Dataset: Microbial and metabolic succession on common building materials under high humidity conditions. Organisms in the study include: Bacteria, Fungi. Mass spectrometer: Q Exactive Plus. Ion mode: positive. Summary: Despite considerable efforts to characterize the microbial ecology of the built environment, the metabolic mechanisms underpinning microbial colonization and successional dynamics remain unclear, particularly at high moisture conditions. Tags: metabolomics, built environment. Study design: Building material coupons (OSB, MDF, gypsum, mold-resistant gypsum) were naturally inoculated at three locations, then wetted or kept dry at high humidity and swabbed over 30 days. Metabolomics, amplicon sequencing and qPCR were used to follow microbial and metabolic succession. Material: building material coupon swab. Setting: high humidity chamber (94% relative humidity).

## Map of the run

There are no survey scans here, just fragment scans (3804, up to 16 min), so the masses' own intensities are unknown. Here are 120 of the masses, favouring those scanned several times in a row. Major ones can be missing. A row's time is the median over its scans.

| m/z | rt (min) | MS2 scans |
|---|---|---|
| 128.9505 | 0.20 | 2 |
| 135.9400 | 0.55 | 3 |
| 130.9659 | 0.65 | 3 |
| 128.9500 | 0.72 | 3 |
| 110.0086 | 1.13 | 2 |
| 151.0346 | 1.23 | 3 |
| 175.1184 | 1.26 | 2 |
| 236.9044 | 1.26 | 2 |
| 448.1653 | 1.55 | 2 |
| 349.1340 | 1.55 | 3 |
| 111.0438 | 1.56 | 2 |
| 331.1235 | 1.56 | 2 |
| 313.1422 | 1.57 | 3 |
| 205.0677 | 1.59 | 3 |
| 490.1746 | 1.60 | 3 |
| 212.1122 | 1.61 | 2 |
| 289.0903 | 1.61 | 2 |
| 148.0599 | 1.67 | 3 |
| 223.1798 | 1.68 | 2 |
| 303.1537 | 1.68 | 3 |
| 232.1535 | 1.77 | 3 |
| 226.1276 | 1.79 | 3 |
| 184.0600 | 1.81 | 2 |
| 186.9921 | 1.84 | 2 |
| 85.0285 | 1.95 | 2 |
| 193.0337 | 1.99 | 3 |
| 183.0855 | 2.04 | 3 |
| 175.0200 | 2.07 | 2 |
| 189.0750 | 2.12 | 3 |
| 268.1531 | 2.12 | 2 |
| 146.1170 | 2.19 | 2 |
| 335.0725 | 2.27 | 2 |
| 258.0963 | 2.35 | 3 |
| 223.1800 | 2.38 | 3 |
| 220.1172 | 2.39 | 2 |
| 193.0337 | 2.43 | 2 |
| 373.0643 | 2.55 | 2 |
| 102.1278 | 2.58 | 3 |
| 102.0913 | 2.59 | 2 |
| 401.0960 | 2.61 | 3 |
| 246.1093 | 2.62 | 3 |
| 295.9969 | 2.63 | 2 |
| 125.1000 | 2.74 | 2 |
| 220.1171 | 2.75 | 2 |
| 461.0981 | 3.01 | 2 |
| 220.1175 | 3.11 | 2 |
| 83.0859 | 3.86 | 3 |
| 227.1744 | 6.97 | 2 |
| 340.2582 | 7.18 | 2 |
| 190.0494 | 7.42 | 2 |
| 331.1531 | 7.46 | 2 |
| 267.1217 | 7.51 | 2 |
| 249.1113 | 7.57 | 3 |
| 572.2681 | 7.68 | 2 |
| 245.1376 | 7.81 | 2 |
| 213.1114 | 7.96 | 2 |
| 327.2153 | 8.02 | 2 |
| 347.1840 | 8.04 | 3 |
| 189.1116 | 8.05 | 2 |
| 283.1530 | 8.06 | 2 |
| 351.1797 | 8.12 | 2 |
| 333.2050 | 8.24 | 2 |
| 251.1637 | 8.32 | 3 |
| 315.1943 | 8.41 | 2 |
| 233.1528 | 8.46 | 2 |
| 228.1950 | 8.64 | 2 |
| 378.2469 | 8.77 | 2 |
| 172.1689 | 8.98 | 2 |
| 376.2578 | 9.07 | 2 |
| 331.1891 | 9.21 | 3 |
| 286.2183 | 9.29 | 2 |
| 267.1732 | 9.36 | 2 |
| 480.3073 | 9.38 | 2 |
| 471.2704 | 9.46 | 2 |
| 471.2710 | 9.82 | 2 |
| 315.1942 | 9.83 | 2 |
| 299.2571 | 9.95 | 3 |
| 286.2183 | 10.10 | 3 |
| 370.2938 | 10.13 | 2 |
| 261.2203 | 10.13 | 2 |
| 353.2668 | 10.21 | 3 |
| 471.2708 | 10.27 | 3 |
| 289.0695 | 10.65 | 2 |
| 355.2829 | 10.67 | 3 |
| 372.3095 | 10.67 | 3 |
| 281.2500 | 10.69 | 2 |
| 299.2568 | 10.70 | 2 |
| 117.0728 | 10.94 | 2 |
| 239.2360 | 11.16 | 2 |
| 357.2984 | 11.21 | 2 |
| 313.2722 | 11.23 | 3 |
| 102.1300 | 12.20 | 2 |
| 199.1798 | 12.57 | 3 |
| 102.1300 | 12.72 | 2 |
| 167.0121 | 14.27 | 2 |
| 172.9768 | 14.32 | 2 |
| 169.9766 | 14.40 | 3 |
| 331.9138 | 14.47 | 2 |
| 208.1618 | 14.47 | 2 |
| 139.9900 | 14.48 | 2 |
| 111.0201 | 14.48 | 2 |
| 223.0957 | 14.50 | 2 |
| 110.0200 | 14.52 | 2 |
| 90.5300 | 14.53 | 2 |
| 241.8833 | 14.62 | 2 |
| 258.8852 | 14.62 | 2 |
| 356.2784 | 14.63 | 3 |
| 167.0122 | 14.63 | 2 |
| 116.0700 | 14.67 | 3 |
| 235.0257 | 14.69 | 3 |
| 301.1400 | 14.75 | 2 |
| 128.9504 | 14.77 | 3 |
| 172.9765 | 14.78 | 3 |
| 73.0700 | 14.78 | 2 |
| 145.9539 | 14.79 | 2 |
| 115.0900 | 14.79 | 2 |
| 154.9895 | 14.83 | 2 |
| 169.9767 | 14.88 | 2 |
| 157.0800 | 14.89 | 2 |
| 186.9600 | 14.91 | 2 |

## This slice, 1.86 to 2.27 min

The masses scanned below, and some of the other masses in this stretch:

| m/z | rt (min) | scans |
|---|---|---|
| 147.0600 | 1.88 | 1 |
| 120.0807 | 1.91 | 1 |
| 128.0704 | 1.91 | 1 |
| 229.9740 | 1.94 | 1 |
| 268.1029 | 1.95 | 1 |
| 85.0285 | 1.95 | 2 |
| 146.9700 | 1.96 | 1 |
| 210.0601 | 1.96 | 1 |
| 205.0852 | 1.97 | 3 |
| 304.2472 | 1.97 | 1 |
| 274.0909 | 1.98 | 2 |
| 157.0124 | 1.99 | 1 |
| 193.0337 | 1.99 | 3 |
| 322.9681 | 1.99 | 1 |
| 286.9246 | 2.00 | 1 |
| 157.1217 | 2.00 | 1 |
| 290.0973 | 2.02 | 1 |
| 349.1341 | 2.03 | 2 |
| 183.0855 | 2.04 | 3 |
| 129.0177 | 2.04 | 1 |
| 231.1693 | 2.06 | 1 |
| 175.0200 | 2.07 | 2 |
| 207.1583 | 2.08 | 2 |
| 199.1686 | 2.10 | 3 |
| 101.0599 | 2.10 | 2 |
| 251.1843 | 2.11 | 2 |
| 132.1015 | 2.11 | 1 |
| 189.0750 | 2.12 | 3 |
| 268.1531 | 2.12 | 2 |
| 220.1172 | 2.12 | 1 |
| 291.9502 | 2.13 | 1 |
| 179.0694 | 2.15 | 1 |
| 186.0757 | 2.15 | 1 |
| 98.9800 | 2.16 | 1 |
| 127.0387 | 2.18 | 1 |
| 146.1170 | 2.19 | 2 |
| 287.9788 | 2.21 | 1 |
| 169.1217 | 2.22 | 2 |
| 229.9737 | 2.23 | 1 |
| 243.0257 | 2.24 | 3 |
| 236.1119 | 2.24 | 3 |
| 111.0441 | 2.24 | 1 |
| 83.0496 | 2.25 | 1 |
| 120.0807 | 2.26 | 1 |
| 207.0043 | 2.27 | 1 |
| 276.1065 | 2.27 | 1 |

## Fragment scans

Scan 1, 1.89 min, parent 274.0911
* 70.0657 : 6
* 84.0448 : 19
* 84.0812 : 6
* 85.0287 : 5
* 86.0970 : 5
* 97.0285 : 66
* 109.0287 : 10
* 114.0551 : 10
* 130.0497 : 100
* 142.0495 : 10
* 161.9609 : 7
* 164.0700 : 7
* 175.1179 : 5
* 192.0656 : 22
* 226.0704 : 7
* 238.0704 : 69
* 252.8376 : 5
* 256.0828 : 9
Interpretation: Ion formula C11H16NO7+; adduct and structure open. Estimated probability 0.99. Likely class: Carboxylic acids and derivatives.
Ranked candidates for C11H17NO8 [M+H-H2O]+: N-Fructosyl pyroglutamate, O=C(O)C1CCC(=O)N1CC1(O)OC(CO)C(O)C1O (12%); O=C(O)C1CCC(=O)N1CC1(O)OCC(O)C(O)C1O (7%); O=C(CN1C(=O)CCC1C(=O)O)C(O)C(O)C(O)CO (4%); none of these (77%)
Peak formulas, by exact mass: 238.0704 C11H12NO5+; 226.0704 C10H12NO5+; 192.0656 C10H10NO3+; 164.0700 C9H10NO2+; 142.0495 C6H8NO3+; 130.0497 C5H8NO3+; 114.0551 C5H8NO2+; 109.0287 C6H5O2+; 97.0285 C5H5O2+; 86.0970 C5H12N+; 85.0287 C4H5O2+; 84.0812 C5H10N+; 84.0448 C4H6NO+; 70.0657 C4H8N+

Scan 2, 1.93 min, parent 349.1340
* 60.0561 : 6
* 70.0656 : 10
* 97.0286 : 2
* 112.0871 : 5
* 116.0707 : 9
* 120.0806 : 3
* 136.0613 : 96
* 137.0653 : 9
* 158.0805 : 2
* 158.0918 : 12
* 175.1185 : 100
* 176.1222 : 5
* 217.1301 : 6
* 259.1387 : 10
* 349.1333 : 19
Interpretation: Ion C12H21N4O8+, likely [M+H]+ of C12H20N4O8; structure open. Estimated probability 0.80. Likely class: Carboxylic acids and derivatives. This scan alone may not settle the call.
Ranked candidates for C12H20N4O8 [M+H]+: NC(N)=NCCCC(N)C(=O)OC(=O)CC(O)(CC(=O)O)C(=O)O (14%); NC(N)=NCCCC(N)C(=O)OC(CC(=O)O)(CC(=O)O)C(=O)O (5%); N2-(2-Carboxymethyl-2-hydroxysuccinoyl)arginine, COC(=O)C(O)(CC(=O)O)C(=O)NC(CCCNC(=N)N)C(=O)O (4%); none of these (77%)
Peak formulas, by exact mass: 349.1333 precursor; 259.1387 C10H19N4O4+; 217.1301 C8H17N4O3+; 175.1185 C6H15N4O2+; 158.0918 C6H12N3O2+; 116.0707 C5H10NO2+; 112.0871 C5H10N3+; 70.0656 C4H8N+

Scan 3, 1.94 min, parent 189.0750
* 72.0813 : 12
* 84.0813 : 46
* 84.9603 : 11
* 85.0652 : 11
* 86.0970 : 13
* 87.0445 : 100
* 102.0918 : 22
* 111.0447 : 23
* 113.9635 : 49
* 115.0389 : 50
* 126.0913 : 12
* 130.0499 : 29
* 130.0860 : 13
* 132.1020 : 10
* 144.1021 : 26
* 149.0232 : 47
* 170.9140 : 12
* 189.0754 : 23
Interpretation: By mass alone: 130.0499 C5H8NO3+, 126.0913 C7H12NO+, 115.0389 C5H7O3+, 111.0447 C6H7O2+, 87.0445 C4H7O2+, 85.0652 C5H9O+, 84.0813 C5H10N+. No formula scored well. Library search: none.

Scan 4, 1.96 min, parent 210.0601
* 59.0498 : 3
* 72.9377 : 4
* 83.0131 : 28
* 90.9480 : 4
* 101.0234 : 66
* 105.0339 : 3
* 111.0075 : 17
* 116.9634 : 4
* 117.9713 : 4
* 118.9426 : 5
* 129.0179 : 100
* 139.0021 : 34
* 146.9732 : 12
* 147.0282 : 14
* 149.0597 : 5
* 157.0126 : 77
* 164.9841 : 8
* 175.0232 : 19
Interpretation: Ion C6H12NO7+, likely [M+NH4]+ of C6H8O7; structure open. Estimated probability 0.98.
Ranked candidates for C6H8O7 [M+NH4]+: 4,5-dehydro-glucuronic acid, O=C(O)C1=C(O)C(O)C(O)C(O)O1 (8%); Citric acid, O=C(O)CC(O)(CC(=O)O)C(=O)O (7%); 5-dehydro-4-deoxy-glucaric acid, O=C(O)C(=O)CC(O)C(O)C(=O)O (6%); Isocitric acid, O=C(O)CC(C(=O)O)C(O)C(=O)O (6%); Glucaro-1,4-lactone, O=C1OC(C(O)C(=O)O)C(O)C1O (3%); none of these (70%)
Peak formulas, by exact mass: 175.0232 C6H7O6+; 157.0126 C6H5O5+; 147.0282 C5H7O5+; 129.0179 C5H5O4+; 111.0075 C5H3O3+; 101.0234 C4H5O3+; 83.0131 C4H3O2+

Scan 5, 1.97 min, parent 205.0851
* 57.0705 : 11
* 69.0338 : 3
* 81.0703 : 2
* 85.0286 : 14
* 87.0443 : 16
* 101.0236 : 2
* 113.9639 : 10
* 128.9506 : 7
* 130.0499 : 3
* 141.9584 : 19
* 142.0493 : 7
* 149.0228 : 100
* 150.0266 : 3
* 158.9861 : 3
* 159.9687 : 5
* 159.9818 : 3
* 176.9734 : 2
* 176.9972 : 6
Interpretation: Likely Monobutyl phthalate, CCCCOC(=O)c1ccccc1C(=O)O (C12H14O4, [M+H-H2O]+). Estimated probability 0.74. Likely class: Benzene and substituted derivatives.
Ranked candidates for C12H14O4 [M+H-H2O]+: Monobutyl phthalate, CCCCOC(=O)c1ccccc1C(=O)O (74%); none of these (26%)
Peak formulas, by exact mass: 149.0228 C8H5O3+ from *C(=O)c1ccccc1C(=O)O; 87.0443 C4H7O2+; 85.0286 C4H5O2+; 57.0705 C4H9+ from *CCCC

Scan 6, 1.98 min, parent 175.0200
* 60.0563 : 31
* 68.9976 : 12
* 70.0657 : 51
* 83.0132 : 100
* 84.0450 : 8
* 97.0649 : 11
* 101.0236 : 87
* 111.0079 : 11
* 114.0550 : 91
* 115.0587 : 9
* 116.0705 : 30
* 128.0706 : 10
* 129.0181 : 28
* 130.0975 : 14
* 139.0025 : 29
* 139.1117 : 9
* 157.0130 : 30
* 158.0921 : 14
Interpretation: No formula scored well. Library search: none.

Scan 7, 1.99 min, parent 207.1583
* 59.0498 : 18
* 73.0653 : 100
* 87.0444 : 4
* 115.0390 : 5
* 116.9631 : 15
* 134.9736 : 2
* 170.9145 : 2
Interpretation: Ion C10H23O4+, likely [M+H]+ of C10H22O4; structure open. Estimated probability 0.94. Likely class: Organooxygen compounds.
Ranked candidates for C10H22O4 [M+H]+: COCC(C)OCC(C)OCC(C)O (42%); 2-[2-(2-methoxypropoxy)propoxy]propan-1-ol, COC(C)COC(C)COC(C)CO (8%); 1-[2-(2-methoxypropoxy)propoxy]propan-2-ol, COC(C)COC(C)COCC(C)O (4%); 1-[2-(1-methoxypropan-2-yloxy)propoxy]propan-2-ol, COCC(C)OC(C)COCC(C)O (3%); 1-[1-(2-methoxypropoxy)propan-2-yloxy]propan-2-ol, COC(C)COCC(C)OCC(C)O (3%); none of these (40%)
Peak formulas, by exact mass: 73.0653 C4H9O+; 59.0498 C3H7O+

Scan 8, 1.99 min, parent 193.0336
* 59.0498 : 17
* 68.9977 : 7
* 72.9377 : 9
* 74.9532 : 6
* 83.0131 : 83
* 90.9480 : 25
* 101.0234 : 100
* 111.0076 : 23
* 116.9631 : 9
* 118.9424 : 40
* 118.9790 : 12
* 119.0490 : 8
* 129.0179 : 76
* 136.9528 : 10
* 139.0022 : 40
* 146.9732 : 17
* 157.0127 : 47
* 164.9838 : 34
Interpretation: Ion C6H9O7+, likely [M+H]+ of C6H8O7; structure open. Estimated probability 0.95.
Ranked candidates for C6H8O7 [M+H]+: Citric acid, O=C(O)CC(O)(CC(=O)O)C(=O)O (42%); 2,3,4,5-tetrahydroxy-6-oxohex-2-enoic acid, O=CC(O)C(O)C(O)=C(O)C(=O)O (17%); 2-[(3R)-3,5,5-trihydroxy-2-oxooxolan-3-yl]acetic acid, O=C(O)CC1(O)CC(O)(O)OC1=O (5%); 3,5,6-trihydroxy-4-oxooxane-2-carboxylic acid, O=C1C(O)C(O)OC(C(=O)O)C1O (5%); none of these (31%)
Peak formulas, by exact mass: 157.0127 C6H5O5+; 129.0179 C5H5O4+; 111.0076 C5H3O3+; 101.0234 C4H5O3+; 83.0131 C4H3O2+; 68.9977 C3HO2+; 59.0498 C3H7O+

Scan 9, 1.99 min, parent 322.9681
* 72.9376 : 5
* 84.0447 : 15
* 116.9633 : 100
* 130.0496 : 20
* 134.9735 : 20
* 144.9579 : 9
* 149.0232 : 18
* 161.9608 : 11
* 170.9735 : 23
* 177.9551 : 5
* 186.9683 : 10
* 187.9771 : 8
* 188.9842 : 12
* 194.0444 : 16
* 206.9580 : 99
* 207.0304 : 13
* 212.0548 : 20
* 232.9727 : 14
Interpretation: Reads as inorganic or metal-containing ion. Estimated probability 0.80.

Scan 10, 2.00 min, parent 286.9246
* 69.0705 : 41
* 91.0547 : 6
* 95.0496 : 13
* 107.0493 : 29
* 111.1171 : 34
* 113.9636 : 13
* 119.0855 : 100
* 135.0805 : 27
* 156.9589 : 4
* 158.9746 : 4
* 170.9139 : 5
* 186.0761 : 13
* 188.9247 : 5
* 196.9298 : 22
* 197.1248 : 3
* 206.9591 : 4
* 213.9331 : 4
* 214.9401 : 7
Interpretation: By mass alone: 69.0705 C5H9+. No formula scored well. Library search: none.

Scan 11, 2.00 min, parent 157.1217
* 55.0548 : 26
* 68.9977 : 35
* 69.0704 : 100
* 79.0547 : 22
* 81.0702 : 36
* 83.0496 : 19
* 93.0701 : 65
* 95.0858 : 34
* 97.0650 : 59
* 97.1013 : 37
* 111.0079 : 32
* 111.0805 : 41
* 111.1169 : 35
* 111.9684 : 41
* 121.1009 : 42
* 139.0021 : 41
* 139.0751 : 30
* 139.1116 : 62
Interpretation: Ion C9H17O2+, likely [M+H]+ of C9H16O2; structure open. Estimated probability 0.95.
Ranked candidates for C9H16O2 [M+H]+: Delta-nonalactone, CCCCC1CCCC(=O)O1 (11%); Hept-trans-2-en-1-yl acetate, CCCCC=CCOC(C)=O (7%); Allyl hexanoate, C=CCOC(=O)CCCCC (7%); hex-2-en-1-yl propanoate, CCCC=CCOC(=O)CC (4%); none of these (71%)
Peak formulas, by exact mass: 139.1116 C9H15O+; 121.1009 C9H13+; 111.1169 C8H15+; 111.0805 C7H11O+; 97.1013 C7H13+; 97.0650 C6H9O+; 95.0858 C7H11+; 93.0701 C7H9+; 83.0496 C5H7O+; 81.0702 C6H9+; 79.0547 C6H7+; 69.0704 C5H9+; 55.0548 C4H7+

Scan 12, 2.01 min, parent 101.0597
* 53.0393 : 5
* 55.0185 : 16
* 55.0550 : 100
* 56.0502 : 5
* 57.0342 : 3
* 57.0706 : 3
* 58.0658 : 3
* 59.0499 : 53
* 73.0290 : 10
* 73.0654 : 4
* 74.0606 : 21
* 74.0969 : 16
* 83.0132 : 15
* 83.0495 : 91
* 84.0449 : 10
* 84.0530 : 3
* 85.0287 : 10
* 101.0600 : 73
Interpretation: Ion C5H9O2+, likely [M+H]+ of C5H8O2; structure open. Estimated probability 0.97.
Ranked candidates for C5H8O2 [M+H]+: Acetylacetone, CC(=O)CC(C)=O (18%); 4-Oxopentanal, CC(=O)CCC=O (10%); Glutaraldehyde, O=CCCCC=O (9%); none of these (63%)
Peak formulas, by exact mass: 101.0600 precursor; 85.0287 C4H5O2+; 83.0495 C5H7O+; 73.0290 C3H5O2+; 59.0499 C3H7O+; 55.0550 C4H7+; 55.0185 C3H3O+; 53.0393 C4H5+

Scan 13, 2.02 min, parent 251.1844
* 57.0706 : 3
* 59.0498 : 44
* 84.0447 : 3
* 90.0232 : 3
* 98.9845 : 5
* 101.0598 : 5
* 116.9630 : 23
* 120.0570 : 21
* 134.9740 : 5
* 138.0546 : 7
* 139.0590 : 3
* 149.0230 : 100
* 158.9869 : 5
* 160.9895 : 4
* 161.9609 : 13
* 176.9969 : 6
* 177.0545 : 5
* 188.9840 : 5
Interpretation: Ion formula probably C12H27O5+. The call may need more than this one scan. Much of the strong signal is not assigned to this ion.

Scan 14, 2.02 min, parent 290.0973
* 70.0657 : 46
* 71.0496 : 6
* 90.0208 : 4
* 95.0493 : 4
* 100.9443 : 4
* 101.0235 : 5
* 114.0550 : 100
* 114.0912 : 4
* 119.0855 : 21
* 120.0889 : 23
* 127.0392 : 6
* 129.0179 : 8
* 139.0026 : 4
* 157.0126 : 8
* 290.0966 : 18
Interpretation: Tentative formulas, best first: C10H16N3O7+ 0.87. Top candidate: [M+H]+ of C10H15N3O7. Assuming C10H16N3O7+: peaks explained: 157.0126 C6H5O5+, 129.0179 C5H5O4+, 127.0392 C6H7O3+, 119.0855 C9H11+, 114.0912 C6H12NO+, 114.0550 C5H8NO2+, 101.0235 C4H5O3+, 95.0493 C6H7O+, 71.0496 C4H7O+, 70.0657 C4H8N+. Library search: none.

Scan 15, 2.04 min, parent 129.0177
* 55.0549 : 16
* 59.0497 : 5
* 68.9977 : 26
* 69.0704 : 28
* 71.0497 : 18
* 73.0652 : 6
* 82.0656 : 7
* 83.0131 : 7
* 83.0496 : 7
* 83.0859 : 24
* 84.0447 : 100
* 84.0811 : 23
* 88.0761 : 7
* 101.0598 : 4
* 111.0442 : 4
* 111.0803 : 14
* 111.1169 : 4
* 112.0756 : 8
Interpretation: Losses from the precursor: C2H4O2 to 68.9977. By mass alone: 83.0131 C4H3O2+. No formula scored well. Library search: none.

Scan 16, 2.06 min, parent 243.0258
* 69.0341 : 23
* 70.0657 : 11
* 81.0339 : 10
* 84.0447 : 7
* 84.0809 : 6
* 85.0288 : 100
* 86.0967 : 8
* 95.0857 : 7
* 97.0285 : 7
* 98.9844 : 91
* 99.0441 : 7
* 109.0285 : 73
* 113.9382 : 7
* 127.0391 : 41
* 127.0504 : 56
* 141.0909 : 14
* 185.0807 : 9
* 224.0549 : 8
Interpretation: By mass alone: 109.0285 C6H5O2+, 99.0441 C5H7O2+, 97.0285 C5H5O2+, 85.0288 C4H5O2+, 84.0447 C4H6NO+, 81.0339 C5H5O+, 69.0341 C4H5O+. No formula scored well. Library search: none.

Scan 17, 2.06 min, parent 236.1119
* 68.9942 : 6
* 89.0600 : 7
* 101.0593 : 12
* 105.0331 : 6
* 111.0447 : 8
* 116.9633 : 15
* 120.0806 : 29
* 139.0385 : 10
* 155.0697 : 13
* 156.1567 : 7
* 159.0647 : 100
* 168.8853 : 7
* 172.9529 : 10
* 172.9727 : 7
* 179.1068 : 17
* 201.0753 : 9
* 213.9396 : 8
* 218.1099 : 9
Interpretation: Ion formula C9H18NO6+; adduct and structure open. Estimated probability 0.93.
Peak formulas, by exact mass: 201.0753 C9H13O5+; 159.0647 C7H11O4+; 155.0697 C8H11O3+; 139.0385 C7H7O3+; 111.0447 C6H7O2+; 105.0331 C7H5O+; 101.0593 C5H9O2+; 89.0600 C4H9O2+

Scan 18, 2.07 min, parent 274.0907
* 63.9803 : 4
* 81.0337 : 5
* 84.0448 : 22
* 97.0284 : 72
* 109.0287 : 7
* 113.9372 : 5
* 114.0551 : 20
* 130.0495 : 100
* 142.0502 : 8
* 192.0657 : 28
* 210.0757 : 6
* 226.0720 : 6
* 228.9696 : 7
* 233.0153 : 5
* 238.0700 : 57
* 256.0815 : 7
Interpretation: Ion formula C11H16NO7+; adduct and structure open. Estimated probability 0.99. Likely class: Carboxylic acids and derivatives.
Ranked candidates for C11H17NO8 [M+H-H2O]+: N-Fructosyl pyroglutamate, O=C(O)C1CCC(=O)N1CC1(O)OC(CO)C(O)C1O (12%); O=C(O)C1CCC(=O)N1CC1(O)OCC(O)C(O)C1O (7%); O=C(CN1C(=O)CCC1C(=O)O)C(O)C(O)C(O)CO (4%); none of these (77%)
Peak formulas, by exact mass: 256.0815 C11H14NO6+; 238.0700 C11H12NO5+; 210.0757 C10H12NO4+; 192.0657 C10H10NO3+; 142.0502 C6H8NO3+; 130.0495 C5H8NO3+; 114.0551 C5H8NO2+; 109.0287 C6H5O2+; 97.0284 C5H5O2+; 84.0448 C4H6NO+; 81.0337 C5H5O+

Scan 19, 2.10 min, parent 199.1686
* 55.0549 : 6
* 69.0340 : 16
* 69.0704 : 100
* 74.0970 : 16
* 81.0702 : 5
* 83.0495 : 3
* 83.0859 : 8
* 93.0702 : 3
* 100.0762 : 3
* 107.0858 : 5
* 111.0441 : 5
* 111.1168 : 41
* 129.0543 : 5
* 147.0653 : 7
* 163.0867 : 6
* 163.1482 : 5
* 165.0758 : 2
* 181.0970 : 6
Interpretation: Ion formula C12H23O2+; adduct and structure open. Estimated probability 1.00.
Peak formulas, by exact mass: 163.1482 C12H19+; 111.1168 C8H15+; 107.0858 C8H11+; 83.0859 C6H11+; 81.0702 C6H9+; 69.0704 C5H9+; 69.0340 C4H5O+; 55.0549 C4H7+

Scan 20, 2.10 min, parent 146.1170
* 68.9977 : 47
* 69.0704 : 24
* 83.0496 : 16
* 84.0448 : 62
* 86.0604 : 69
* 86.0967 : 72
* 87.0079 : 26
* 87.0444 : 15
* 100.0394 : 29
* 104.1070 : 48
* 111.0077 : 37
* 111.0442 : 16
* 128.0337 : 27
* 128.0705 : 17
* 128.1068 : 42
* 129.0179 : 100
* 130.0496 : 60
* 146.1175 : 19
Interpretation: Ion formula C7H16NO2+; adduct and structure open. Estimated probability 0.97.
Peak formulas, by exact mass: 146.1175 precursor; 128.1068 C7H14NO+; 104.1070 C5H14NO+; 87.0444 C4H7O2+; 86.0967 C5H12N+; 86.0604 C4H8NO+; 84.0448 C4H6NO+; 83.0496 C5H7O+; 69.0704 C5H9+

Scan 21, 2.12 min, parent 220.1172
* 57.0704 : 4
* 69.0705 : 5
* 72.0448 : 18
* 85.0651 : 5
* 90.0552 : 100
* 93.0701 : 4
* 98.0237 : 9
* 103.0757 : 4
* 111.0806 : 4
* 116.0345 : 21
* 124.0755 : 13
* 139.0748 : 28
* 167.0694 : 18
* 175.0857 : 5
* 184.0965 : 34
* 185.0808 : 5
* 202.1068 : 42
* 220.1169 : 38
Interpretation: Ion formula C9H18NO5+; adduct and structure open. Estimated probability 1.00.
Peak formulas, by exact mass: 220.1169 precursor; 202.1068 C9H16NO4+; 185.0808 C9H13O4+; 184.0965 C9H14NO3+; 167.0694 C9H11O3+; 139.0748 C8H11O2+; 124.0755 C7H10NO+; 116.0345 C4H6NO3+; 111.0806 C7H11O+; 103.0757 C5H11O2+; 98.0237 C4H4NO2+; 93.0701 C7H9+; 90.0552 C3H8NO2+; 85.0651 C5H9O+; 72.0448 C3H6NO+; 69.0705 C5H9+; 57.0704 C4H9+

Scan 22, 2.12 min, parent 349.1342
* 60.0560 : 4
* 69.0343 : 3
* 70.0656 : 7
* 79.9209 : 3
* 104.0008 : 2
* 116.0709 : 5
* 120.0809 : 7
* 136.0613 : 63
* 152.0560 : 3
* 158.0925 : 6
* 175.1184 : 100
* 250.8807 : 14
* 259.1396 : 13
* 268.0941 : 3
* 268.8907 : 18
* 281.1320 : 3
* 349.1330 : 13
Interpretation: Ion C12H21N4O8+, likely [M+H]+ of C12H20N4O8; structure open. Estimated probability 0.92. Likely class: Carboxylic acids and derivatives.
Ranked candidates for C12H20N4O8 [M+H]+: NC(N)=NCCCC(N)C(=O)OC(=O)CC(O)(CC(=O)O)C(=O)O (9%); NC(N)=NCCCC(N)C(=O)OC(CC(=O)O)(CC(=O)O)C(=O)O (6%); N2-(2-Carboxymethyl-2-hydroxysuccinoyl)arginine, COC(=O)C(O)(CC(=O)O)C(=O)NC(CCCNC(=N)N)C(=O)O (5%); none of these (80%)
Peak formulas, by exact mass: 349.1330 precursor; 259.1396 C10H19N4O4+; 175.1184 C6H15N4O2+; 158.0925 C6H12N3O2+; 120.0809 C8H10N+; 116.0709 C5H10NO2+; 70.0656 C4H8N+

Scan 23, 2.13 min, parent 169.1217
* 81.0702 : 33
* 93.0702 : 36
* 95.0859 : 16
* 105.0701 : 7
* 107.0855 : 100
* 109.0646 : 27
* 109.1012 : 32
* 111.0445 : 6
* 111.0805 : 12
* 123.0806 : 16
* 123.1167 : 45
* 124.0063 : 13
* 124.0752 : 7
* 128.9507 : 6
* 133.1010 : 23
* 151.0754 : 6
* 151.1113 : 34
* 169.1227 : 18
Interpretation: Ion C10H17O2+, likely [M+H]+ of C10H16O2; structure open. Estimated probability 0.95.
Peak formulas, by exact mass: 169.1227 precursor; 151.1113 C10H15O+; 133.1010 C10H13+; 123.1167 C9H15+; 123.0806 C8H11O+; 111.0805 C7H11O+; 111.0445 C6H7O2+; 109.1012 C8H13+; 109.0646 C7H9O+; 107.0855 C8H11+; 105.0701 C8H9+; 95.0859 C7H11+; 93.0702 C7H9+; 81.0702 C6H9+

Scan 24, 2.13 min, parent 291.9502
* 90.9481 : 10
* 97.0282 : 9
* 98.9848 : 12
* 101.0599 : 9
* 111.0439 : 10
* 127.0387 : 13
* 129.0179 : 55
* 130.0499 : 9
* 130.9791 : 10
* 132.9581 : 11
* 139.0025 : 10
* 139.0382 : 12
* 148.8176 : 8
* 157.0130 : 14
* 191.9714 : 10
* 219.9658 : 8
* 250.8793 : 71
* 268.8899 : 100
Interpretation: No formula scored well. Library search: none.

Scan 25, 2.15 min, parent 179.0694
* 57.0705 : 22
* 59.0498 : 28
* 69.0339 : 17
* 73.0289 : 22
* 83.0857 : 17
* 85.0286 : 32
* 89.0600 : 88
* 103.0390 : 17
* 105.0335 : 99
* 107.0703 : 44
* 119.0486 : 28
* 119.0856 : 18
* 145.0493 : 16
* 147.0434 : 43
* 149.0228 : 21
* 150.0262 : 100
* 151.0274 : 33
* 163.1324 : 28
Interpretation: Losses from the precursor: CH4O to 147.0434, C2H4O2 to 119.0486. By mass alone: 119.0856 C9H11+, 103.0390 C4H7O3+, 89.0600 C4H9O2+, 85.0286 C4H5O2+, 83.0857 C6H11+, 73.0289 C3H5O2+, 69.0339 C4H5O+, 59.0498 C3H7O+, 57.0705 C4H9+. No formula scored well. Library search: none.

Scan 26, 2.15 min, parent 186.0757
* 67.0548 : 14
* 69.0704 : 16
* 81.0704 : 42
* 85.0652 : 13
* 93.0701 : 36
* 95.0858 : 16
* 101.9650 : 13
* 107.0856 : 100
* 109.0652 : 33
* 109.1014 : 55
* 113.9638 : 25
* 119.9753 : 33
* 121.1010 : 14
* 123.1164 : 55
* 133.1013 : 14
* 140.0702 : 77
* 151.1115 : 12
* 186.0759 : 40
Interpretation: Ion formula probably C8H12NO4+.

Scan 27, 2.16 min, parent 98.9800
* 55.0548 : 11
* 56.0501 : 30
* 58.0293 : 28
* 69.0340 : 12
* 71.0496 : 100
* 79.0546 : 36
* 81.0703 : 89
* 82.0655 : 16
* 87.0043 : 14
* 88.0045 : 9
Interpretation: No formula scored well. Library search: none.

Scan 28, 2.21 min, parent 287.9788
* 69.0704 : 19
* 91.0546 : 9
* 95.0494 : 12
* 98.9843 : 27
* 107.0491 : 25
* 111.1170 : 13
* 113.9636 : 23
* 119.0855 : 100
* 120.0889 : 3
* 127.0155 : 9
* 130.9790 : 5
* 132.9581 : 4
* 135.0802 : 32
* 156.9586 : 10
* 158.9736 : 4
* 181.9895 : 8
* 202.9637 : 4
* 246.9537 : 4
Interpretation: By mass alone: 69.0704 C5H9+. No formula scored well. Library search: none.

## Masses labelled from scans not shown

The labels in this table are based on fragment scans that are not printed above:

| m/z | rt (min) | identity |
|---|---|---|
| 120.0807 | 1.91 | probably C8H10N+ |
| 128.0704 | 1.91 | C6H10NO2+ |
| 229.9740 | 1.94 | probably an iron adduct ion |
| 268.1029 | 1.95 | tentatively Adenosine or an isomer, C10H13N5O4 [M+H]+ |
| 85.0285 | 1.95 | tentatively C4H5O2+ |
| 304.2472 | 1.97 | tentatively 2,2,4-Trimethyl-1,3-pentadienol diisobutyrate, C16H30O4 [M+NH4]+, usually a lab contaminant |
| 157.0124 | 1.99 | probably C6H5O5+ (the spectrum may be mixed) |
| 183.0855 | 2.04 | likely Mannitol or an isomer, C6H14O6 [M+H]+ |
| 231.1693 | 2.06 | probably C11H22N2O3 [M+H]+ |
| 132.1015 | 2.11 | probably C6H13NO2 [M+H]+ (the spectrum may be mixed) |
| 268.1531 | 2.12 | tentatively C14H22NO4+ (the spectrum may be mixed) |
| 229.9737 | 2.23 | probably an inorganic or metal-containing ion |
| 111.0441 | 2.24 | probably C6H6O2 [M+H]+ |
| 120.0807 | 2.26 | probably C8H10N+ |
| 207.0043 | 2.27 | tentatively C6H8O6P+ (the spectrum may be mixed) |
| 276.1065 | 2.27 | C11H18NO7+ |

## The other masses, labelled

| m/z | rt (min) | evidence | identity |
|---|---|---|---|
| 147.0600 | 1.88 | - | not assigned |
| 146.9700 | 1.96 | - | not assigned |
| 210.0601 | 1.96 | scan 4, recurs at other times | probably C6H8O7 [M+NH4]+ (perhaps background, or a peak's tail) |
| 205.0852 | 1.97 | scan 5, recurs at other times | likely Monobutyl phthalate, C12H14O4 [M+H-H2O]+, usually a lab contaminant (perhaps background, or a peak's tail) |
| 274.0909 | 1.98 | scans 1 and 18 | C11H16NO7+ |
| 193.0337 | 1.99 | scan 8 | probably C6H8O7 [M+H]+ |
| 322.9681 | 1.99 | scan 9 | probably an inorganic or metal-containing ion |
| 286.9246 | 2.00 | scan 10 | not assigned |
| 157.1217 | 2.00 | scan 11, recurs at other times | probably C9H16O2 [M+H]+ (perhaps background, or a peak's tail) |
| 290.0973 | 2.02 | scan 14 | not assigned |
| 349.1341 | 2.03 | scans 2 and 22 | probably C12H20N4O8 [M+H]+ |
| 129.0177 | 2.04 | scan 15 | not assigned |
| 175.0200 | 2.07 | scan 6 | not assigned |
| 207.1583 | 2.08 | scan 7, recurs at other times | probably C10H22O4 [M+H]+ (perhaps background, or a peak's tail) |
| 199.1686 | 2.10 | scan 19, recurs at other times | C12H23O2+ (perhaps background, or a peak's tail) |
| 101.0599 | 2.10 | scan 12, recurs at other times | probably C5H8O2 [M+H]+ (perhaps background, or a peak's tail) |
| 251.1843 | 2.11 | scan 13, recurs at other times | tentatively C12H27O5+ (the spectrum may be mixed) (perhaps background, or a peak's tail) |
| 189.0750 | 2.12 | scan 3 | not assigned |
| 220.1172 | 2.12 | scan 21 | C9H18NO5+ |
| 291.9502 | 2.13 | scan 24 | not assigned |
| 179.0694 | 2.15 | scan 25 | not assigned |
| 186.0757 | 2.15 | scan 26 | tentatively C8H12NO4+ |
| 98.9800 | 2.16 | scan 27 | not assigned |
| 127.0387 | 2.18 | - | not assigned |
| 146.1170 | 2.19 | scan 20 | C7H16NO2+ |
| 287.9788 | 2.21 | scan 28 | not assigned |
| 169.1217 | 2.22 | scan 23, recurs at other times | probably C10H16O2 [M+H]+ (perhaps background, or a peak's tail) |
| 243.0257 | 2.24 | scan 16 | not assigned |
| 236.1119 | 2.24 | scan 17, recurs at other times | C9H18NO6+ (perhaps background, or a peak's tail) |
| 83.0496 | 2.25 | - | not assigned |